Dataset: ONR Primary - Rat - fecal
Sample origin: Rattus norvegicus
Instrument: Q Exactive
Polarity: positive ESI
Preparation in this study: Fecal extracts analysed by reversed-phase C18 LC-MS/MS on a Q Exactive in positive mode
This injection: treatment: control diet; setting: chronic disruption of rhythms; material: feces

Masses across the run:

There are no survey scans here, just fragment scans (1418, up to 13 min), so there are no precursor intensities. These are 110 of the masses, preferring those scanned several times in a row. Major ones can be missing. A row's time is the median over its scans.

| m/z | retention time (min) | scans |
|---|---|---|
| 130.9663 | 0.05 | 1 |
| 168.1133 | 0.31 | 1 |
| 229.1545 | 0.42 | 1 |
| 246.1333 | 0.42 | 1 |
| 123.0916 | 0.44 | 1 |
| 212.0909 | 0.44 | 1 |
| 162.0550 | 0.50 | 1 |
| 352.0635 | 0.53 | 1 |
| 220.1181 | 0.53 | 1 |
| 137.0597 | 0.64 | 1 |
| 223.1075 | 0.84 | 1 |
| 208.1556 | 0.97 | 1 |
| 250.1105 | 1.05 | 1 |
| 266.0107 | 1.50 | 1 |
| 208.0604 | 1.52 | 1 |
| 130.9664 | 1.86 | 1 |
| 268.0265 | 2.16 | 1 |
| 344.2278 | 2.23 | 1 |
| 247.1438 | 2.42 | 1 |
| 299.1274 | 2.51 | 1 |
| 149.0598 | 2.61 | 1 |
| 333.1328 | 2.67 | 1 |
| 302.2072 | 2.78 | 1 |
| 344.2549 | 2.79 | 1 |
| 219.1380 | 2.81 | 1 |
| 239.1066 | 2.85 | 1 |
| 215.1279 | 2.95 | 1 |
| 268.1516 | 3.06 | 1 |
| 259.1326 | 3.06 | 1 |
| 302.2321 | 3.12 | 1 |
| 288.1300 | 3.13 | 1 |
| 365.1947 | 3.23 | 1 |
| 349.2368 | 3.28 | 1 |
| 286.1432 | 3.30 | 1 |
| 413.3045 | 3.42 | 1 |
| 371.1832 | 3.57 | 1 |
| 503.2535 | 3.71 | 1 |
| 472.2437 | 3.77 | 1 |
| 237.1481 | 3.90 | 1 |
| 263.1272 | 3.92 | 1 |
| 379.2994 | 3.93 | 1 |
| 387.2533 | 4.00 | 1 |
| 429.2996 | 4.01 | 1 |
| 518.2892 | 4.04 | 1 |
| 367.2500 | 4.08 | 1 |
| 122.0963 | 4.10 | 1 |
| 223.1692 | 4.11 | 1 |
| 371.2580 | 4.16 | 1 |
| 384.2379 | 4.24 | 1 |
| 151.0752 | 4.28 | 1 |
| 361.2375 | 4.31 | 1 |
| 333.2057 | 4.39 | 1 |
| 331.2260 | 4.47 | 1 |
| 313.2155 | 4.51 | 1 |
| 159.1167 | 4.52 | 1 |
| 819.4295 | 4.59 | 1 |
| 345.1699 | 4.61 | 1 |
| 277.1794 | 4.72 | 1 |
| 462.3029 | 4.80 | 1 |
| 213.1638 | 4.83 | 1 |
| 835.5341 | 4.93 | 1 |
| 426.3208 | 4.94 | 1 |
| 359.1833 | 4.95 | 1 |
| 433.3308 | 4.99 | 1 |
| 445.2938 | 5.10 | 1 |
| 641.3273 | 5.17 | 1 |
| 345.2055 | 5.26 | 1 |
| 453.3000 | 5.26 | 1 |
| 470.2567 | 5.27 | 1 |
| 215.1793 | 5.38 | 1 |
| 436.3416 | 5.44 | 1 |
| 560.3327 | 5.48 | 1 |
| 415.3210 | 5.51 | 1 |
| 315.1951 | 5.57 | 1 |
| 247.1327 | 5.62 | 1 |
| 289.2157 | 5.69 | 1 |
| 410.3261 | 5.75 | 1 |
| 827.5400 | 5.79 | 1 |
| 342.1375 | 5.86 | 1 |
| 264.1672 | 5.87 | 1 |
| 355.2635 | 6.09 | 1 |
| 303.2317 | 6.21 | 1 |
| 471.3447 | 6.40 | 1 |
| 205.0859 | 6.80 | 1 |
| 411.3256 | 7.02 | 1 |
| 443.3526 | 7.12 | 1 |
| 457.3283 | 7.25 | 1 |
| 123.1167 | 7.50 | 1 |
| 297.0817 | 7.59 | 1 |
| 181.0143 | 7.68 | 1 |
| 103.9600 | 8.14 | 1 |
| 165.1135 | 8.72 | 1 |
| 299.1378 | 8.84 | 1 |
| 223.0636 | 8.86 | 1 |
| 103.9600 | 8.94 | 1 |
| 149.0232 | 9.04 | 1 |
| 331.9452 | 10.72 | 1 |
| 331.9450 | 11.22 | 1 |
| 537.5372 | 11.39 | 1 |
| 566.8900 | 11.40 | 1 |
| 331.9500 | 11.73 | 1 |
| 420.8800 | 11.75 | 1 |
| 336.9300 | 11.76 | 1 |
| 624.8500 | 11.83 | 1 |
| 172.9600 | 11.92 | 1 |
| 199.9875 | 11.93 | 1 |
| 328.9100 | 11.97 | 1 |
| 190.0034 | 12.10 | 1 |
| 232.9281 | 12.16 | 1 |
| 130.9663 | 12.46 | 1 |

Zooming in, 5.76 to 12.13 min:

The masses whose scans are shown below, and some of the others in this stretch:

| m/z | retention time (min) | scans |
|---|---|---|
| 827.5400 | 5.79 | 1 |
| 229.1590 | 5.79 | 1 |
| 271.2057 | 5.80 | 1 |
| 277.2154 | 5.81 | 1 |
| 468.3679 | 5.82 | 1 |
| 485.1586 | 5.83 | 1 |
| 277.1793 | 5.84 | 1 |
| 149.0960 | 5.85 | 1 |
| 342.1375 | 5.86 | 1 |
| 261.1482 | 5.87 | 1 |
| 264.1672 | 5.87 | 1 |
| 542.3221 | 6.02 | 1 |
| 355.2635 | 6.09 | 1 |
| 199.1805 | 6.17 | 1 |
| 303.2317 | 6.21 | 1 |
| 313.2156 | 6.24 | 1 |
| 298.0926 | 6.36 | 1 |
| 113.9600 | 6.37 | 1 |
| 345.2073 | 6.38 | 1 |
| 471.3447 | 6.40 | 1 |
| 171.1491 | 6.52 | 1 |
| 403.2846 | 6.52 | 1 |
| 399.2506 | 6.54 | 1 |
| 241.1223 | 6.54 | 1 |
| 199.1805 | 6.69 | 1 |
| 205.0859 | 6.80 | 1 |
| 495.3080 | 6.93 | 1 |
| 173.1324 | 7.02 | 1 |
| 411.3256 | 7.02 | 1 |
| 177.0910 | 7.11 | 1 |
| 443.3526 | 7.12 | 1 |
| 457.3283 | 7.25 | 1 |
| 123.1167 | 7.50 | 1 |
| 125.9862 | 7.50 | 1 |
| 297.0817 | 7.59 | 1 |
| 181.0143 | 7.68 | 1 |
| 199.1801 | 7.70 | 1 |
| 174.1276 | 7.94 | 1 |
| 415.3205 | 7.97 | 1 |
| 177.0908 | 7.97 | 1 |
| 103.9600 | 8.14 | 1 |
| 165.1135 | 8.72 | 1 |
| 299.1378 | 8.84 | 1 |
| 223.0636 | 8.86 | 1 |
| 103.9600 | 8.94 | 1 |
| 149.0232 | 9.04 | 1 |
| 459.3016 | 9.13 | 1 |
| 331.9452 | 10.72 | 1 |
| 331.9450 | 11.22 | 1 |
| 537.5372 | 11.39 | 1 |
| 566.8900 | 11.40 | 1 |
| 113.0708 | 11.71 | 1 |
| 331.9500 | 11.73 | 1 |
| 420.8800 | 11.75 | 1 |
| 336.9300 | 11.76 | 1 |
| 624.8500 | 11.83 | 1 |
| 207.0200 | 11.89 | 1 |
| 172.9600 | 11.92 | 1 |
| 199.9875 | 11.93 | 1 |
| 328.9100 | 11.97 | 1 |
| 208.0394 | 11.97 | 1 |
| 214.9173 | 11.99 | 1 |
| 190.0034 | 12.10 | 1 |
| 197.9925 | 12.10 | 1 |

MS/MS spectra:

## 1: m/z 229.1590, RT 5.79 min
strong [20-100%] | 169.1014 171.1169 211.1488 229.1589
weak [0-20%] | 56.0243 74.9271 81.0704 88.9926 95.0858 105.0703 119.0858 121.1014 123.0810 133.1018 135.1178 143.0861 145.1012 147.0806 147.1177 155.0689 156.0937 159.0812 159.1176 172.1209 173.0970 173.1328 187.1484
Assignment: Composition C16H21O+; not identified further.
Peak assignments:
229.1589 = C16H21O+ (precursor)
211.1488 = C16H19+
187.1484 = C14H19+
173.1328 = C13H17+
173.0970 = C12H13O+
171.1169 = C13H15+
169.1014 = C13H13+
159.1176 = C12H15+
147.0806 = C10H11O+
145.1012 = C11H13+
143.0861 = C11H11+
133.1018 = C10H13+
123.0810 = C8H11O+
119.0858 = C9H11+
105.0703 = C8H9+

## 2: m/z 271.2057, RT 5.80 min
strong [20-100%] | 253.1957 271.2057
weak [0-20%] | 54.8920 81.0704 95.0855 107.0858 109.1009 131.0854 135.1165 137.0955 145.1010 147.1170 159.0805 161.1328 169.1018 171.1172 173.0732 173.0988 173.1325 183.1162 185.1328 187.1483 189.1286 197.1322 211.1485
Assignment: Composition C19H27O+; not identified further. Class: Steroids and steroid derivatives.
Candidates, with the chance of each:
Dehydroepiandrosterone, CC12CCC3C(CC=C4CC(O)CCC43C)C1CCC2=O as [M+H-H2O]+ (43%)
C=CC1(C)C=C2CCC3C(=C)C(O)CCC3(C)C2CC1O as [M+H-H2O]+ (4%)
CC12CCC3C(=CC=C4CCCCC43C)C1CCC2=O as [M+H]+ (4%)
C=CC1(C)CCC2C(=CCC3C(=C)C(=O)CCC32C)C1 as [M+H]+ (4%)
CCCCCC=CC1(C=CCCCC(=O)O)C=CCC=C1 as [M+H-H2O]+ (4%)
none of these (41%)
Peak assignments:
271.2057 = C19H27O+ (precursor)
253.1957 = C19H25+
211.1485 = C16H19+
197.1322 = C15H17+
187.1483 = C14H19+
185.1328 = C14H17+
183.1162 = C14H15+
173.1325 = C13H17+
171.1172 = C13H15+
169.1018 = C13H13+
161.1328 = C12H17+
159.0805 = C11H11O+
147.1170 = C11H15+
145.1010 = C11H13+
137.0955 = C9H13O+
135.1165 = C10H15+
131.0854 = C10H11+
109.1009 = C8H13+
107.0858 = C8H11+
95.0855 = C7H11+
81.0704 = C6H9+

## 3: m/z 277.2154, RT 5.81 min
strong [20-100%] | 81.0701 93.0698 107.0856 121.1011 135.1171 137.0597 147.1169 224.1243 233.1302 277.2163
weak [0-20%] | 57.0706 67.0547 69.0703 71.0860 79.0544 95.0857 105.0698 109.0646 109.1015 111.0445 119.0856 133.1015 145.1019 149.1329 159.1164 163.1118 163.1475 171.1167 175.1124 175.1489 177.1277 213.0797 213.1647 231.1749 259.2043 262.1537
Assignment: Composition C18H29O2+; not identified further. Class: Fatty Acyls.
Peak assignments:
277.2163 = C18H29O2+ (precursor)
231.1749 = C16H23O+
213.1647 = C16H21+
177.1277 = C12H17O+
175.1489 = C13H19+
175.1124 = C12H15O+
163.1475 = C12H19+
163.1118 = C11H15O+
159.1164 = C12H15+
149.1329 = C11H17+
147.1169 = C11H15+
145.1019 = C11H13+
137.0597 = C8H9O2+
135.1171 = C10H15+
133.1015 = C10H13+
121.1011 = C9H13+
119.0856 = C9H11+
111.0445 = C6H7O2+
109.1015 = C8H13+
109.0646 = C7H9O+
107.0856 = C8H11+
105.0698 = C8H9+
95.0857 = C7H11+
93.0698 = C7H9+
81.0701 = C6H9+
79.0544 = C6H7+
71.0860 = C5H11+
69.0703 = C5H9+
67.0547 = C5H7+
57.0706 = C4H9+

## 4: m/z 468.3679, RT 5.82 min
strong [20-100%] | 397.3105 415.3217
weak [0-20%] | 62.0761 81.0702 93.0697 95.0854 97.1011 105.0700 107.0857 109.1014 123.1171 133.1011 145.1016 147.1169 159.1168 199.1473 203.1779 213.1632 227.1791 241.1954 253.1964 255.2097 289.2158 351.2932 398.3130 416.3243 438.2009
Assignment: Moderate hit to trihydroxycholestanoic acid, CC(CCCC(C)C1CCC2C3C(O)CC4CC(O)CCC4(C)C3CC(O)C12C)C(=O)O; C27H46O5 as [M+NH4]+. The formula is firmer than the structure. Compound class: Steroids and steroid derivatives.
Peak assignments:
415.3217 = C27H43O3+
397.3105 = C27H41O2+
241.1954 = C18H25+
227.1791 = C17H23+
213.1632 = C16H21+
199.1473 = C15H19+
159.1168 = C12H15+
147.1169 = C11H15+
145.1016 = C11H13+
133.1011 = C10H13+
123.1171 = C9H15+
109.1014 = C8H13+
107.0857 = C8H11+
105.0700 = C8H9+
97.1011 = C7H13+
95.0854 = C7H11+
93.0697 = C7H9+
81.0702 = C6H9+

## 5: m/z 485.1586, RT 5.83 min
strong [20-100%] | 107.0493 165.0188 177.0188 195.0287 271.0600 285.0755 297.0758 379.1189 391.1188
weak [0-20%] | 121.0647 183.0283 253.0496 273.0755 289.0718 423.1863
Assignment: Ion C29H25O7+, likely [M+H]+ of C29H24O7; structure open. Class: Diarylheptanoids.
Peak assignments:
391.1188 = C23H19O6+
379.1189 = C22H19O6+
297.0758 = C17H13O5+
289.0718 = C15H13O6+
285.0755 = C16H13O5+
273.0755 = C15H13O5+
271.0600 = C15H11O5+
253.0496 = C15H9O4+
195.0287 = C9H7O5+
183.0283 = C8H7O5+
177.0188 = C9H5O4+
165.0188 = C8H5O4+
121.0647 = C8H9O+
107.0493 = C7H7O+

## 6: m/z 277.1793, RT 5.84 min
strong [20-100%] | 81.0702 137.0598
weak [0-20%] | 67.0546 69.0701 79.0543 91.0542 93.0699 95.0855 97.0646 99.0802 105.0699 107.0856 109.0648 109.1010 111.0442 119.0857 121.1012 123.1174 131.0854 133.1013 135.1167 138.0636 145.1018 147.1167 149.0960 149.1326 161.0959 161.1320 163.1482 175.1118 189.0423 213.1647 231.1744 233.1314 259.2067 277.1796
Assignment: Composition C17H25O3+; not identified further.
Peak assignments:
277.1796 = C17H25O3+ (precursor)
231.1744 = C16H23O+
175.1118 = C12H15O+
161.1320 = C12H17+
161.0959 = C11H13O+
149.1326 = C11H17+
149.0960 = C10H13O+
147.1167 = C11H15+
137.0598 = C8H9O2+
135.1167 = C10H15+
133.1013 = C10H13+
121.1012 = C9H13+
119.0857 = C9H11+
111.0442 = C6H7O2+
109.1010 = C8H13+
109.0648 = C7H9O+
107.0856 = C8H11+
95.0855 = C7H11+
93.0699 = C7H9+
81.0702 = C6H9+
79.0543 = C6H7+
67.0546 = C5H7+

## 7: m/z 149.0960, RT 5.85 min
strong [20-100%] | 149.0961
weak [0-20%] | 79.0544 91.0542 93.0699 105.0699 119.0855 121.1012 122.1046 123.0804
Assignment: Composition C10H13O+; not identified further.
Peak assignments:
149.0961 = C10H13O+ (precursor)
123.0804 = C8H11O+
121.1012 = C9H13+
119.0855 = C9H11+
105.0699 = C8H9+
93.0699 = C7H9+
91.0542 = C7H7+
79.0544 = C6H7+

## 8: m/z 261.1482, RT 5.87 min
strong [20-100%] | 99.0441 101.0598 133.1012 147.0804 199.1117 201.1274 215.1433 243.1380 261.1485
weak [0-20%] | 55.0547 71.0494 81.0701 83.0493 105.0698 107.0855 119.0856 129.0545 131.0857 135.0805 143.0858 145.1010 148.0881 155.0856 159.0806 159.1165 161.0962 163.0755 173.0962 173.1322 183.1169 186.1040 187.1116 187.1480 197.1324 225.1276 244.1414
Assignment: Ion C16H21O3+, likely [M+H]+ of C16H20O3; structure open.
Candidates, with the chance of each:
CC(O)C=CC1C=CC(=O)C1=CCCCCCC(=O)O as [M+H-H2O]+ (5%)
CC=CCC1C=CC(=O)C1=CCC1CCCC(=O)O1 as [M+H]+ (5%)
none of these (90%)
Peak assignments:
261.1485 = C16H21O3+ (precursor)
243.1380 = C16H19O2+
225.1276 = C16H17O+
215.1433 = C15H19O+
201.1274 = C14H17O+
199.1117 = C14H15O+
197.1324 = C15H17+
187.1480 = C14H19+
187.1116 = C13H15O+
183.1169 = C14H15+
173.1322 = C13H17+
173.0962 = C12H13O+
163.0755 = C10H11O2+
161.0962 = C11H13O+
159.1165 = C12H15+
159.0806 = C11H11O+
155.0856 = C12H11+
147.0804 = C10H11O+
145.1010 = C11H13+
143.0858 = C11H11+
135.0805 = C9H11O+
133.1012 = C10H13+
131.0857 = C10H11+
129.0545 = C6H9O3+
119.0856 = C9H11+
107.0855 = C8H11+
105.0698 = C8H9+
101.0598 = C5H9O2+
99.0441 = C5H7O2+
83.0493 = C5H7O+
81.0701 = C6H9+
71.0494 = C4H7O+
55.0547 = C4H7+

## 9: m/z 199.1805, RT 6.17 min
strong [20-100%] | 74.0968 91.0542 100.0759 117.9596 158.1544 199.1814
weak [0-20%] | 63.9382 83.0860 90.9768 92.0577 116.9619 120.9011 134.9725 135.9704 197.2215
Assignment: Ion C11H23N2O+, likely [M+H]+ of C11H22N2O; structure open. Class: Organic carbonic acids and derivatives.
Candidates for C11H22N2O [M+H]+, with the chance of each:
3-cyclohexyl-1,1-diethylurea, CCN(CC)C(=O)NC1CCCCC1 (38%)
none of these (62%)
Peak assignments:
199.1814 = C11H23N2O+ (precursor)
158.1544 = C9H20NO+
100.0759 = C5H10NO+
91.0542 = C7H7+
74.0968 = C4H12N+

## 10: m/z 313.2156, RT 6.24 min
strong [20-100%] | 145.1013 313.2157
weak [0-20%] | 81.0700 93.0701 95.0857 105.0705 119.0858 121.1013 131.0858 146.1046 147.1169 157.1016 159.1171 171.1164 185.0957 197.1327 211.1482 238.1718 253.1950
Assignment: Composition C21H29O2+; not identified further.
Peak assignments:
313.2157 = C21H29O2+ (precursor)
253.1950 = C19H25+
185.0957 = C13H13O+
171.1164 = C13H15+
159.1171 = C12H15+
157.1016 = C12H13+
147.1169 = C11H15+
145.1013 = C11H13+
121.1013 = C9H13+
119.0858 = C9H11+
95.0857 = C7H11+

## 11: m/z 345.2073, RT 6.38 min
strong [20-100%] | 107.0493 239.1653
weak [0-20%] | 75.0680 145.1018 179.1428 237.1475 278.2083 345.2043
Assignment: Ion C21H29O4+, likely [M+H]+ of C21H28O4; structure open.
Peak assignments:
345.2043 = C21H29O4+ (precursor)
239.1653 = C14H23O3+
179.1428 = C12H19O+
107.0493 = C7H7O+

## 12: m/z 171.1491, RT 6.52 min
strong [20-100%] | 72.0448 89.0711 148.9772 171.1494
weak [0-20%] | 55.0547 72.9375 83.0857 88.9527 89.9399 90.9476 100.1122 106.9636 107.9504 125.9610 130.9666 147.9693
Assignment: Composition C9H19N2O+; not identified further.
Candidates for C9H18N2O [M+H]+, with the chance of each:
3-Cyclohexyl-1,1-dimethylurea, CN(C)C(=O)NC1CCCCC1 (38%)
none of these (62%)
Peak assignments:
171.1494 = C9H19N2O+ (precursor)
100.1122 = C6H14N+
89.0711 = C3H9N2O+
83.0857 = C6H11+
72.0448 = C3H6NO+
55.0547 = C4H7+

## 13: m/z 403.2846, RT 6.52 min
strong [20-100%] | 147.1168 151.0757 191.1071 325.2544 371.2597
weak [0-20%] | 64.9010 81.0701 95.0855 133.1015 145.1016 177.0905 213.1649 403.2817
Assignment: Composition C25H39O4+; not identified further.
Peak assignments:
403.2817 = C25H39O4+ (precursor)
371.2597 = C24H35O3+
213.1649 = C16H21+
191.1071 = C12H15O2+
177.0905 = C11H13O2+
151.0757 = C9H11O2+
147.1168 = C11H15+
145.1016 = C11H13+
133.1015 = C10H13+
95.0855 = C7H11+
81.0701 = C6H9+

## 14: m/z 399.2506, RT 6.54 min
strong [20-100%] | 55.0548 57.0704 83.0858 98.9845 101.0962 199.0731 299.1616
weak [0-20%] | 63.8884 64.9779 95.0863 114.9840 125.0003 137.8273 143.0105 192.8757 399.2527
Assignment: Tri(butoxyethyl)phosphate, CCCCOCCOP(=O)(OCCOCCCC)OCCOCCCC; C18H39O7P, [M+H]+. No standard was run. Class: Organic phosphoric acids and derivatives.
Candidates for C18H39O7P [M+H]+, with the chance of each:
Tri(butoxyethyl)phosphate, CCCCOCCOP(=O)(OCCOCCCC)OCCOCCCC (97%)
none of these (3%)
Peak assignments:
399.2527 = C18H40O7P+ (precursor)
299.1616 = C12H28O6P+ (*OP(=O)(OCCOCCCC)OCCOCCCC)
199.0731 = C6H16O5P+
143.0105 = C2H8O5P+
125.0003 = C2H6O4P+
101.0962 = C6H13O+ (*CCOCCCC)
98.9845 = H4O4P+
95.0863 = C7H11+
83.0858 = C6H11+
57.0704 = C4H9+ (*CCCC)
55.0548 = C4H7+

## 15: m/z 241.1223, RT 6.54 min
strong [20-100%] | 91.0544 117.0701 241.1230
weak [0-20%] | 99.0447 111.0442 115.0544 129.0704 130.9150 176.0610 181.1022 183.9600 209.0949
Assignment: Composition C16H17O2+; not identified further.
Peak assignments:
241.1230 = C16H17O2+ (precursor)
181.1022 = C14H13+
129.0704 = C10H9+
117.0701 = C9H9+
115.0544 = C9H7+
111.0442 = C6H7O2+
99.0447 = C5H7O2+
91.0544 = C7H7+

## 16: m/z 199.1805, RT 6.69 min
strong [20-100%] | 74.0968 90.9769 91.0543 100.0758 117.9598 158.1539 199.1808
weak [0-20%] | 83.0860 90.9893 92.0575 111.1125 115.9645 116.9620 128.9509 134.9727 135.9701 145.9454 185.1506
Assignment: Composition C11H23N2O+; not identified further. Class: Organic carbonic acids and derivatives.
Peak assignments:
199.1808 = C11H23N2O+ (precursor)
158.1539 = C9H20NO+
100.0758 = C5H10NO+
91.0543 = C7H7+
83.0860 = C6H11+
74.0968 = C4H12N+

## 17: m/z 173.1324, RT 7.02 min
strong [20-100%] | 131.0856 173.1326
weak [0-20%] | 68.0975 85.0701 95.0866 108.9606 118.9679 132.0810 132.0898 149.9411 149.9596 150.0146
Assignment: Composition C13H17+; not identified further.
Candidates for C13H18O [M+H-H2O]+, with the chance of each:
4-(4-propan-2-ylphenyl)but-3-en-2-ol, CC(O)C=Cc1ccc(C(C)C)cc1 (8%)
2-methyl-3-(4-propan-2-ylphenyl)prop-2-en-1-ol, CC(=Cc1ccc(C(C)C)cc1)CO (5%)
none of these (87%)
Peak assignments:
173.1326 = C13H17+ (precursor)
131.0856 = C10H11+

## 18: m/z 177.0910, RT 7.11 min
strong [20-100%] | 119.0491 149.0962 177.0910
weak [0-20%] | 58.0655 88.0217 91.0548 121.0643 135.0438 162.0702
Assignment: Composition C11H13O2+; not identified further.
Peak assignments:
177.0910 = C11H13O2+ (precursor)
149.0962 = C10H13O+
135.0438 = C8H7O2+
121.0643 = C8H9O+
119.0491 = C8H7O+
91.0548 = C7H7+

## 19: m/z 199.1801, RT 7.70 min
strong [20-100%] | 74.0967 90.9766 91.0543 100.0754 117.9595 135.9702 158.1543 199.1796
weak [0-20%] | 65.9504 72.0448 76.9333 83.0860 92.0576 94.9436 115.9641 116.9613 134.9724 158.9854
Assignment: Composition C11H23N2O+; not identified further. Class: Organic carbonic acids and derivatives.
Peak assignments:
199.1796 = C11H23N2O+ (precursor)
158.1543 = C9H20NO+
100.0754 = C5H10NO+
91.0543 = C7H7+
83.0860 = C6H11+
74.0967 = C4H12N+
72.0448 = C3H6NO+

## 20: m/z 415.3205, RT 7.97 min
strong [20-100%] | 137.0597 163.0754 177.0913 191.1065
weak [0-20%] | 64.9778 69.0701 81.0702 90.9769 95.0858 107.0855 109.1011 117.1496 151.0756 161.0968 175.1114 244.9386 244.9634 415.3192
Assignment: Composition C27H43O3+; not identified further. Class: Prenol lipids.
Peak assignments:
415.3192 = C27H43O3+ (precursor)
191.1065 = C12H15O2+
177.0913 = C11H13O2+
175.1114 = C12H15O+
163.0754 = C10H11O2+
161.0968 = C11H13O+
151.0756 = C9H11O2+
137.0597 = C8H9O2+
109.1011 = C8H13+
95.0858 = C7H11+
81.0702 = C6H9+

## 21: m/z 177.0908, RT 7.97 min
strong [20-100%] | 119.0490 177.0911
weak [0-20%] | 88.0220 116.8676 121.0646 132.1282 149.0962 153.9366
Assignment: Composition C11H13O2+; not identified further.
Peak assignments:
177.0911 = C11H13O2+ (precursor)
149.0962 = C10H13O+
121.0646 = C8H9O+
119.0490 = C8H7O+

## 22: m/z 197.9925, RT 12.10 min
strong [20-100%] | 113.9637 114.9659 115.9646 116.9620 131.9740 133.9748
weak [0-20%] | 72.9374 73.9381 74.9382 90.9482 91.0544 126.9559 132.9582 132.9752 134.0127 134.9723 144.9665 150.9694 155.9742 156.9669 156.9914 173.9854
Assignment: Likely inorganic or metal-containing ion.

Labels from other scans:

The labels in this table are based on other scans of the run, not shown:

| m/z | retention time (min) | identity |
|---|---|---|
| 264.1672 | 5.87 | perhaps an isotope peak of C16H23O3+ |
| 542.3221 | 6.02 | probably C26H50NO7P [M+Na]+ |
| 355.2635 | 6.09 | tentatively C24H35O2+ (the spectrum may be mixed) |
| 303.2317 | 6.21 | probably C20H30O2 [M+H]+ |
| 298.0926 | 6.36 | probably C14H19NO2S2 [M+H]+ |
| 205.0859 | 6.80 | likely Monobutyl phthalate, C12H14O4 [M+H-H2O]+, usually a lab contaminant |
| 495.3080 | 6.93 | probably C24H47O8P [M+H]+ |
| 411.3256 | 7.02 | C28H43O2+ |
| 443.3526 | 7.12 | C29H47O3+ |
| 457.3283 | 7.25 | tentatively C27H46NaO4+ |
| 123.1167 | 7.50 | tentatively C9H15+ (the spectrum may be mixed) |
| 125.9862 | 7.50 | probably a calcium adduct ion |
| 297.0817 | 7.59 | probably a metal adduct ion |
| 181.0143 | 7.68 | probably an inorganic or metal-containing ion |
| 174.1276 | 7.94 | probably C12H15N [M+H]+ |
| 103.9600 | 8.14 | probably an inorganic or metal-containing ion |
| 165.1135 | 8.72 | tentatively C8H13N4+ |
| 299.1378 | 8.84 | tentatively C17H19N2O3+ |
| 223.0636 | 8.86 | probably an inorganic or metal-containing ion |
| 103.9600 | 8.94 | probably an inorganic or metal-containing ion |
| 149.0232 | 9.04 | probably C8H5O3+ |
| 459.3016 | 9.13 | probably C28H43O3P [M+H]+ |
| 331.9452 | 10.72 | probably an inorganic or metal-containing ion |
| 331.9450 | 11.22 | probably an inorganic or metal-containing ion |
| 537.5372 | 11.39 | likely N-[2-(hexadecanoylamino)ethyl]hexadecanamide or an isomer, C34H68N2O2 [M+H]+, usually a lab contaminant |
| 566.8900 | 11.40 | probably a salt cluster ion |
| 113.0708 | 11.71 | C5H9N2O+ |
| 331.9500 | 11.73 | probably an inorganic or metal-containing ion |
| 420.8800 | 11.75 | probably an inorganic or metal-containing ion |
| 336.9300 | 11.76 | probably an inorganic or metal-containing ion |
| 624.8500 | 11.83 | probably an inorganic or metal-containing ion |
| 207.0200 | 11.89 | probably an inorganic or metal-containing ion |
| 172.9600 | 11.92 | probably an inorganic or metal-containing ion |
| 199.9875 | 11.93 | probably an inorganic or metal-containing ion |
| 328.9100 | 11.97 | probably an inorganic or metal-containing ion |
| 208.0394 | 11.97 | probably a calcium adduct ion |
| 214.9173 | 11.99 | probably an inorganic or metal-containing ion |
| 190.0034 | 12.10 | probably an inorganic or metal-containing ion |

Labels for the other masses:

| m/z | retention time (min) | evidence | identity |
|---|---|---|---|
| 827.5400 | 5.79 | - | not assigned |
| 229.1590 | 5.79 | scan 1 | C16H21O+ |
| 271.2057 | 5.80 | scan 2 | C19H27O+ |
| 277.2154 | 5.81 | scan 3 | C18H29O2+ |
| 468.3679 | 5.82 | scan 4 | tentatively trihydroxycholestanoic acid or an isomer, C27H46O5 [M+NH4]+ |
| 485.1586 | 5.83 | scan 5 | probably C29H24O7 [M+H]+ |
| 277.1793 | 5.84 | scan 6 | C17H25O3+ |
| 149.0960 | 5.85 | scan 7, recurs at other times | C10H13O+ (perhaps background, or a peak's tail) |
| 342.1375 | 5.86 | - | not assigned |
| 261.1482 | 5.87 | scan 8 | probably C16H20O3 [M+H]+ |
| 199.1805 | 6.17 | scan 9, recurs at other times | probably C11H22N2O [M+H]+ (perhaps background, or a peak's tail) |
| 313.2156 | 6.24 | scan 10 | C21H29O2+ |
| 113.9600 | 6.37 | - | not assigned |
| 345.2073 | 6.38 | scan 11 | probably C21H28O4 [M+H]+ |
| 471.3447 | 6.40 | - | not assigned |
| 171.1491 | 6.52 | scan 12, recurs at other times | C9H19N2O+ (perhaps background, or a peak's tail) |
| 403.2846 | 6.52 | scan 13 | C25H39O4+ |
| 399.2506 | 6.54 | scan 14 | Tri(butoxyethyl)phosphate, C18H39O7P [M+H]+, usually a lab contaminant |
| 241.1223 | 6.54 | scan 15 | C16H17O2+ |
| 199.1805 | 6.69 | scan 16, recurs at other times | C11H23N2O+ (perhaps background, or a peak's tail) |
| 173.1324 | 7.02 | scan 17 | C13H17+ |
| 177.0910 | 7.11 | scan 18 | C11H13O2+ |
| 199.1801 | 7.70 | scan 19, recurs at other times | C11H23N2O+ (perhaps background, or a peak's tail) |
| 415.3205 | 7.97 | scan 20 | C27H43O3+ |
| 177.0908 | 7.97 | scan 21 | C11H13O2+ |
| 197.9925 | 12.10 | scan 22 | probably an inorganic or metal-containing ion |